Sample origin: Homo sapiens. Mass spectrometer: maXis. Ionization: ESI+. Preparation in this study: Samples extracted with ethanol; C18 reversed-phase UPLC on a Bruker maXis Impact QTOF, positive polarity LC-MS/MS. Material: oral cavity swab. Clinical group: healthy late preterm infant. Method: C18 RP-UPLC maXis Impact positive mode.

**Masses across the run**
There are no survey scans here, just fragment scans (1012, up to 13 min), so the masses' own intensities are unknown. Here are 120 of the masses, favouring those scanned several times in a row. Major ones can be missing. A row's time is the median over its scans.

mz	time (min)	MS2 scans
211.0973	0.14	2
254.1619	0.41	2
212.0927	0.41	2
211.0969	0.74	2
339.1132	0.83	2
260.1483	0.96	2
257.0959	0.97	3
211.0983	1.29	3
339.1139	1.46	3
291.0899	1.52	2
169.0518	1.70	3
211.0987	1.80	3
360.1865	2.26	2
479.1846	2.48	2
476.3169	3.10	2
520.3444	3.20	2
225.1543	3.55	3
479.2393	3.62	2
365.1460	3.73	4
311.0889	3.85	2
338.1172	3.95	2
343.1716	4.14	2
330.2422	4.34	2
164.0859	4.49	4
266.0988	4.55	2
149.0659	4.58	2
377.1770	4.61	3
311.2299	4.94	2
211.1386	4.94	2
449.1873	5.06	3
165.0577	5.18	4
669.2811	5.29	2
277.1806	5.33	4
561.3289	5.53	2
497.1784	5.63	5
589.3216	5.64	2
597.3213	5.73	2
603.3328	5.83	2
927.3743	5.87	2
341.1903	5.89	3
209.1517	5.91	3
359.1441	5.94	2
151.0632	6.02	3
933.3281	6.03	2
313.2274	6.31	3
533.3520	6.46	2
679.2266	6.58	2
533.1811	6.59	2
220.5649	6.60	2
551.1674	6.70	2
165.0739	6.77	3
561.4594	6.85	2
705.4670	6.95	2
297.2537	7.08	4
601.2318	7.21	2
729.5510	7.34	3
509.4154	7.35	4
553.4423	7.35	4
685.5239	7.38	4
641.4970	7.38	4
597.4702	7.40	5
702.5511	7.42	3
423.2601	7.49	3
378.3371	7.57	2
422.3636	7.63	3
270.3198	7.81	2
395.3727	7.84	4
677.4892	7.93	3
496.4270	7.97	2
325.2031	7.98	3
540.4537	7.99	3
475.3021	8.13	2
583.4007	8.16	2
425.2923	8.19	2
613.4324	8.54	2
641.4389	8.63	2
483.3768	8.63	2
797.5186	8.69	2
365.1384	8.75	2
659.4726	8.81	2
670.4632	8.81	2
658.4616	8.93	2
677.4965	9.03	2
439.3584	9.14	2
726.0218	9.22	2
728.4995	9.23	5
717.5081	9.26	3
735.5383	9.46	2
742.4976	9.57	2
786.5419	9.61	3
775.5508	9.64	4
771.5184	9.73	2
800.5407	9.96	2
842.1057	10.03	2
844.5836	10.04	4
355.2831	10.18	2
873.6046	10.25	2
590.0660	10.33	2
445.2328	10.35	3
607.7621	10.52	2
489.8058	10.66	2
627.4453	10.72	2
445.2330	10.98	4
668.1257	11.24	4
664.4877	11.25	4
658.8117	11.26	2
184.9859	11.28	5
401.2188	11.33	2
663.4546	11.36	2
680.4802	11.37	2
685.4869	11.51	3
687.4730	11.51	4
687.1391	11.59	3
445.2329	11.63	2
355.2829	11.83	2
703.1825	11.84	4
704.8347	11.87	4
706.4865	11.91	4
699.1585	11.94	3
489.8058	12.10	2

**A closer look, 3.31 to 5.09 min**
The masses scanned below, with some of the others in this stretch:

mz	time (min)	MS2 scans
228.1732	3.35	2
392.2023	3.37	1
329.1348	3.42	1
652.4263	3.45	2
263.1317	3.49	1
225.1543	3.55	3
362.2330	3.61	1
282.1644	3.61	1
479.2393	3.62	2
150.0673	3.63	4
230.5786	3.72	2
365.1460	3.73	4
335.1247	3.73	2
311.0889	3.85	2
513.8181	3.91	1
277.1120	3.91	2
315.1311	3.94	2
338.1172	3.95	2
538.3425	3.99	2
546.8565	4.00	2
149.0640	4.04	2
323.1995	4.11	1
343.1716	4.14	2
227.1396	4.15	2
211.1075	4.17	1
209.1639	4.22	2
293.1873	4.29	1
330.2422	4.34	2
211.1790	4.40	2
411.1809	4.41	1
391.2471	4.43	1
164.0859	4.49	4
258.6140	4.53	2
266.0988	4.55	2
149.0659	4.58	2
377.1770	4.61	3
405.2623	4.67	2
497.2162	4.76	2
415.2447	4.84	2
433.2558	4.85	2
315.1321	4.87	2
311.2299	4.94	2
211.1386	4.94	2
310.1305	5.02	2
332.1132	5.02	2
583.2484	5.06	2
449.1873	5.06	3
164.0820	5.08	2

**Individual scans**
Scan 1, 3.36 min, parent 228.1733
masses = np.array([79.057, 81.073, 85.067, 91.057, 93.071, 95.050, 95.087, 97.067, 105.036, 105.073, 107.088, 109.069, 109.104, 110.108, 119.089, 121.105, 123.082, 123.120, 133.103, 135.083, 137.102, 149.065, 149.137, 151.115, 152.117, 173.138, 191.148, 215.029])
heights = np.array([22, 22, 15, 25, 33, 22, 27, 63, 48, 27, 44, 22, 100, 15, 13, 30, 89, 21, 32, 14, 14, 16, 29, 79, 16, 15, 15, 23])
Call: Low-mass fragments fit 123.082 C8H11O+, 95.087 C7H11+, 93.071 C7H9+. Formula: undetermined. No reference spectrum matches.

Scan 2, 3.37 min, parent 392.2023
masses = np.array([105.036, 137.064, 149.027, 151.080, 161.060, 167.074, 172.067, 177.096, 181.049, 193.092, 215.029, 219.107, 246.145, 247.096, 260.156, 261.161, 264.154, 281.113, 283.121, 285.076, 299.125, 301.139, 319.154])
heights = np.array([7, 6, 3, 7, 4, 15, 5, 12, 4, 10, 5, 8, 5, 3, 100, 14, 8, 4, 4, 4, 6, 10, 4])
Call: Losses from the precursor: C3H9NO2 to 301.139. Ranked ion formulas (unconfirmed): C18H35NO4PS+ 0.46. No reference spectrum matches.

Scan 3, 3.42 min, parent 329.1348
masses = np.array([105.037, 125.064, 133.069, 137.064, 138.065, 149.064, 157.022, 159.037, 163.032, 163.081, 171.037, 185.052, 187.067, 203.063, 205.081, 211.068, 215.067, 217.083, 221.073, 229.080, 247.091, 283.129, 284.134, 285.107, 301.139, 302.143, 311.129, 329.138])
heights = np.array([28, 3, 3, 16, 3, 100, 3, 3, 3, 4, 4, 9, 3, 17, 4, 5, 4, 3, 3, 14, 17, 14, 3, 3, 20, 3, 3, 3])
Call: Best ion formula, uncertain: C19H21O5+. This scan alone may not settle the call. Some main peaks are unassigned, so the spectrum may be mixed.

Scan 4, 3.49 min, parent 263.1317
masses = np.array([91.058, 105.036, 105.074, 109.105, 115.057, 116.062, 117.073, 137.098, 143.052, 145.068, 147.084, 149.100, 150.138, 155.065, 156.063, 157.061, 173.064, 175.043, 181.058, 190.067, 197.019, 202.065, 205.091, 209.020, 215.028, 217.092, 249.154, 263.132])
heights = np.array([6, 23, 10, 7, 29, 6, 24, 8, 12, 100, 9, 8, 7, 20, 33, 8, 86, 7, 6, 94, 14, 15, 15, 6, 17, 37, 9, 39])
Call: Losses from the precursor: C6H10O4 to 117.073. Ranked ion formulas (unconfirmed): C12H23O4S+ 0.20. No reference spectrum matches.

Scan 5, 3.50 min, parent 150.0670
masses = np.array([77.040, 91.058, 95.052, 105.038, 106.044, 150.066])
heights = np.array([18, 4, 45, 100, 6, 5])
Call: Ion C7H8N3O+, likely [M+H]+ of C7H7N3O; structure open. Some main peaks are unassigned, so the spectrum may be mixed.

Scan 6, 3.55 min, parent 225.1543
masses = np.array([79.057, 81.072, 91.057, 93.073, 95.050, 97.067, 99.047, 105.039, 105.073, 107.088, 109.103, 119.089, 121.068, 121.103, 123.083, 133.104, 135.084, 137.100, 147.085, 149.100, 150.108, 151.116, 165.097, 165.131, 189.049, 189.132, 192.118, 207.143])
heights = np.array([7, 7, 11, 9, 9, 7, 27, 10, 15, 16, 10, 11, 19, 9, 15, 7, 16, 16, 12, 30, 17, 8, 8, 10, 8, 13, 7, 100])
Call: Losses from the precursor: H2O to 207.143, 2 H2O to 189.132, C2H4O2 to 165.131. Formula: undetermined. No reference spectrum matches.

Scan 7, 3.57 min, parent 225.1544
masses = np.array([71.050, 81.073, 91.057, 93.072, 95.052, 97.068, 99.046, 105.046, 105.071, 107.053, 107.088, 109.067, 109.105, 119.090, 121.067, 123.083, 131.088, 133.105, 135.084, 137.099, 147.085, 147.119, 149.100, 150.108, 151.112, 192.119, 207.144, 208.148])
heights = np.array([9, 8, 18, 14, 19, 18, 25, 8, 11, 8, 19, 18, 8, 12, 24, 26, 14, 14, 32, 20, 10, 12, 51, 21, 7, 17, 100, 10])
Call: Losses from the precursor: H2O to 207.144. Formula: undetermined. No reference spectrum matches.

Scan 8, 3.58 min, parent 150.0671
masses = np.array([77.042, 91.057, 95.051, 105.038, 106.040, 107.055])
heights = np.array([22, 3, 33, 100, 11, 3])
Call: Ion C7H8N3O+, likely [M+H]+ of C7H7N3O; structure open. Some main peaks are unassigned, so the spectrum may be mixed.

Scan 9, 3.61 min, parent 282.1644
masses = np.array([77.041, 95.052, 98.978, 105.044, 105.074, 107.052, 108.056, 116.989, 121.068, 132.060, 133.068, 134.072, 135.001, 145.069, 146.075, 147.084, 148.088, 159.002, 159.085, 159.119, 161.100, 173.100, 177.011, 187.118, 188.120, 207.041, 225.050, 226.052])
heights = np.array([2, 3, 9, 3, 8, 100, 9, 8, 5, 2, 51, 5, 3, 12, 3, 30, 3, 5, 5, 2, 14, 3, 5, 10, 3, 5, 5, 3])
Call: Ranked ion formulas (unconfirmed): C14H24N3OS+ 0.15. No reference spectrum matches.

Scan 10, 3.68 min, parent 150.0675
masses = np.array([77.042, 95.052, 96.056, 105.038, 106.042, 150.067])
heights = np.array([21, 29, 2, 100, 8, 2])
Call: Ion C7H8N3O+, likely [M+H]+ of C7H7N3O; structure open. Some main peaks are unassigned, so the spectrum may be mixed.

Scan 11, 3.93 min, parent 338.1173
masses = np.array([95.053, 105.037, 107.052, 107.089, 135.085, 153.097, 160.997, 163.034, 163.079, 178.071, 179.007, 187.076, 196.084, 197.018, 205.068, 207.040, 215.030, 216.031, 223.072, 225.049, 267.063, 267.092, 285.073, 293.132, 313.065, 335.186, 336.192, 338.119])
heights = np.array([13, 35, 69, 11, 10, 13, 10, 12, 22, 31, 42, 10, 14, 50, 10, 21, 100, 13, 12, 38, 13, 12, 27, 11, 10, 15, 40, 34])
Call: Ranked ion formulas (unconfirmed): C16H18F2N3OS+ 0.88. Top candidate: [M+H]+ of C16H17F2N3OS. Under C16H18F2N3OS+: assigned product ions: 267.063 C14H13F2OS+, 205.068 C12H13OS+, 178.071 C7H13FNOS+, 160.997 C5H3F2N2S+, 135.085 C6H15OS+, 107.052 C4H11OS+, 105.037 C4H9OS+. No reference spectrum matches.

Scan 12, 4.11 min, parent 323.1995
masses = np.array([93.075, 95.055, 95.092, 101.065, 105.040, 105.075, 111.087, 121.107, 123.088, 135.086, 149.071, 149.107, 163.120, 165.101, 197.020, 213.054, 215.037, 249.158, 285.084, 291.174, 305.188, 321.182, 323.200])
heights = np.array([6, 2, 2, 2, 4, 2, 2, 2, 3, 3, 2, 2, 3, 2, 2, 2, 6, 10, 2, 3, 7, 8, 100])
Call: Losses from the precursor: H2O to 305.188, CH4O to 291.174. Ranked ion formulas (unconfirmed): C17H27N2O4+ 0.09. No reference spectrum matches.

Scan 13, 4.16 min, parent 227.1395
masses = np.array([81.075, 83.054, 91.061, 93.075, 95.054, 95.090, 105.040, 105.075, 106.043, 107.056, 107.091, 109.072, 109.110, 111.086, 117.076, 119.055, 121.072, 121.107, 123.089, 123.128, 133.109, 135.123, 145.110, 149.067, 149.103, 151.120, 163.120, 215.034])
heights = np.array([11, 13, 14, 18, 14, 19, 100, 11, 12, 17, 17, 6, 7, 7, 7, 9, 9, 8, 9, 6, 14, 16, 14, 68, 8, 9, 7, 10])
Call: Best ion formula, uncertain: C11H19N2O3+. The call may need more than this one scan. Some main peaks are unassigned, so the spectrum may be mixed.

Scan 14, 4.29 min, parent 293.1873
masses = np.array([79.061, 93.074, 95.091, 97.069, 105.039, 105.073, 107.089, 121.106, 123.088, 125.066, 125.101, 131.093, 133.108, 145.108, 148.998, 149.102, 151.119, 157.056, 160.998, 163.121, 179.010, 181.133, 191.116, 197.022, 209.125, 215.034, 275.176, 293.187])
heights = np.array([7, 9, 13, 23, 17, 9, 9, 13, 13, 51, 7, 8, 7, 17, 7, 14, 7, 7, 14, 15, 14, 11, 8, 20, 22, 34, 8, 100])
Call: Losses from the precursor: H2O to 275.176. Formula: undetermined. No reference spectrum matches.

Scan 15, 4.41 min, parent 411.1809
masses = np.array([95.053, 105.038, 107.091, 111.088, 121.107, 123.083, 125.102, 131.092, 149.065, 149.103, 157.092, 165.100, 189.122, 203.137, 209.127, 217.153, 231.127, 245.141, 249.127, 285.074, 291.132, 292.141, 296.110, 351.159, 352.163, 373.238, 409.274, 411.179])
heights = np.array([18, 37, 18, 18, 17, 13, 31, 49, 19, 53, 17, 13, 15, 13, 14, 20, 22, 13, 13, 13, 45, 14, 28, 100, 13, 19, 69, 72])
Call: Losses from the precursor: C2H4O2 to 351.159, C6H10O5 to 249.127. Formula: undetermined. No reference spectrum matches.

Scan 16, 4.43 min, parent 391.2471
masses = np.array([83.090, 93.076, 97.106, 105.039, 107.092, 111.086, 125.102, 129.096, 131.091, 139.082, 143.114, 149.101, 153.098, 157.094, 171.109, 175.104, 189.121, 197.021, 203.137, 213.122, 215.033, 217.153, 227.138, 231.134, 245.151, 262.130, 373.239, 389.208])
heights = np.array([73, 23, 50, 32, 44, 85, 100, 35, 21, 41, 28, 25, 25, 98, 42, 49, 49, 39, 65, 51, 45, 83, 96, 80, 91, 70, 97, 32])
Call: Best ion formula, uncertain: C21H36NaO5+. Another ion of the same compound would help confirm this. Some main peaks are unassigned, so the spectrum may be mixed.

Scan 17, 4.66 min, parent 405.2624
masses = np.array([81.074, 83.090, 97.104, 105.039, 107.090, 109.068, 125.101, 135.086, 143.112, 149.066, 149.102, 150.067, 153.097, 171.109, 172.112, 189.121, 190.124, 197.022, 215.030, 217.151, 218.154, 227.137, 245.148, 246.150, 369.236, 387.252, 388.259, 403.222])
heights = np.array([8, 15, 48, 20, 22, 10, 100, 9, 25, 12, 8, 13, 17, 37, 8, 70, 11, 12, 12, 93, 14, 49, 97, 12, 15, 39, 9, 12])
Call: Best ion formula, uncertain: C24H37O5+. This scan alone may not settle the call. Some main peaks are unassigned, so the spectrum may be mixed.

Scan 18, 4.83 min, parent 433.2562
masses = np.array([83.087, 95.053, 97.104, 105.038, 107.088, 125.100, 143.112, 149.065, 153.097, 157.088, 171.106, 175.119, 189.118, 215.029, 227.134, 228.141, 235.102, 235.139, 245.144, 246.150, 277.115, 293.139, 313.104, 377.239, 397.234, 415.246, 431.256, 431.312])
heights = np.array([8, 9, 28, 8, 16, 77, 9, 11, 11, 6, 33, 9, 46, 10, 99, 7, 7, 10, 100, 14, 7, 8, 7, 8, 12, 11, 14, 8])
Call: Losses from the precursor: H2O to 415.246, 2 H2O to 397.234. Low-mass fragments fit 83.087 C6H11+. Formula: undetermined. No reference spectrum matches.

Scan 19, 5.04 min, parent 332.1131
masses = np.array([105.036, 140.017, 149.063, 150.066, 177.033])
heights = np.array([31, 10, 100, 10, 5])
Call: Ranked ion formulas (unconfirmed): C14H22NO6S+ 0.13. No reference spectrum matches.

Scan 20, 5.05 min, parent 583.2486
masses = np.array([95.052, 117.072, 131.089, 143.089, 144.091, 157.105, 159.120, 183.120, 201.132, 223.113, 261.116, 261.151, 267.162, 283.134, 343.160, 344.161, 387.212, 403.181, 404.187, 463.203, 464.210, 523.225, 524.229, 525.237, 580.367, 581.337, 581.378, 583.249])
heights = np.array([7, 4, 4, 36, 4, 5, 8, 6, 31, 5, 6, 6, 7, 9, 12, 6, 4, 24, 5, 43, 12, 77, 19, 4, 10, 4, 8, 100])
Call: Best ion formula, uncertain: C33H35N4O6+. This scan alone may not settle the call.
Fragment ions:
- 223.113 = C16H15O+
- 261.116 = C16H13N4+
- 261.151 = C16H21O3+
- 283.134 = C18H19O3+
- 344.161 = C18H22N3O4+
- 387.212 = C30H27+
- 523.225 = C32H31N2O5+ (loss of CH4N2O)
- 525.237 = C32H33N2O5+ (loss of CH2N2O)
- 583.249 = C33H35N4O6+ (precursor)

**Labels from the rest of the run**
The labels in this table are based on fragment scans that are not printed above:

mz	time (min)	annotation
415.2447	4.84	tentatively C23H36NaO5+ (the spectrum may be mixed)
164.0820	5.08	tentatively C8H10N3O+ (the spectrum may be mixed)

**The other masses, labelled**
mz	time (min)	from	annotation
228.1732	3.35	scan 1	not assigned
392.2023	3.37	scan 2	not assigned
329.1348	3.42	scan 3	tentatively C19H21O5+ (the spectrum may be mixed)
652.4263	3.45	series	probably an ethoxylated polymer, one of a series 44.026 Da apart in neutral mass
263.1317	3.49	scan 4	not assigned
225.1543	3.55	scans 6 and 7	not assigned
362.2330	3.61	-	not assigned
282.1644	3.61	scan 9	not assigned
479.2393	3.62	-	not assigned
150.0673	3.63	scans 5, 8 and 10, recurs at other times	probably C7H7N3O [M+H]+ (the spectrum may be mixed) (perhaps background, or a peak's tail)
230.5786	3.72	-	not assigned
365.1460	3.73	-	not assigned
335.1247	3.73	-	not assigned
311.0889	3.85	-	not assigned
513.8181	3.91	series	probably an ethoxylated polymer, one of a series 44.026 Da apart in neutral mass
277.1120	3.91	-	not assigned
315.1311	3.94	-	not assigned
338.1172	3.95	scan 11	not assigned
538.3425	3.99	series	probably an ethoxylated polymer, one of a series 44.026 Da apart in neutral mass
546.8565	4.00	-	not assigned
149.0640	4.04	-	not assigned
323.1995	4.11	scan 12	not assigned
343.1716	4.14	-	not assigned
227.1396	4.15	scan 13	tentatively C11H19N2O3+ (the spectrum may be mixed)
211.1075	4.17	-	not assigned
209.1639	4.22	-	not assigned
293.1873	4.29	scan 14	not assigned
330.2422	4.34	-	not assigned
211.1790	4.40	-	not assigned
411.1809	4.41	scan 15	not assigned
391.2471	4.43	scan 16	tentatively C21H36NaO5+ (the spectrum may be mixed)
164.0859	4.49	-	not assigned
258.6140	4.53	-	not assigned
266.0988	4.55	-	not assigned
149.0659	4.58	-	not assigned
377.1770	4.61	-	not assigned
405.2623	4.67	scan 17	tentatively C24H37O5+ (the spectrum may be mixed)
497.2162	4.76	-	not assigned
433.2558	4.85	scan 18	not assigned
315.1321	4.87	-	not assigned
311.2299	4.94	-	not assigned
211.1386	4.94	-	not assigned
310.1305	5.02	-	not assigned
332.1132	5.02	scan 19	not assigned
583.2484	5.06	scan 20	tentatively C33H35N4O6+
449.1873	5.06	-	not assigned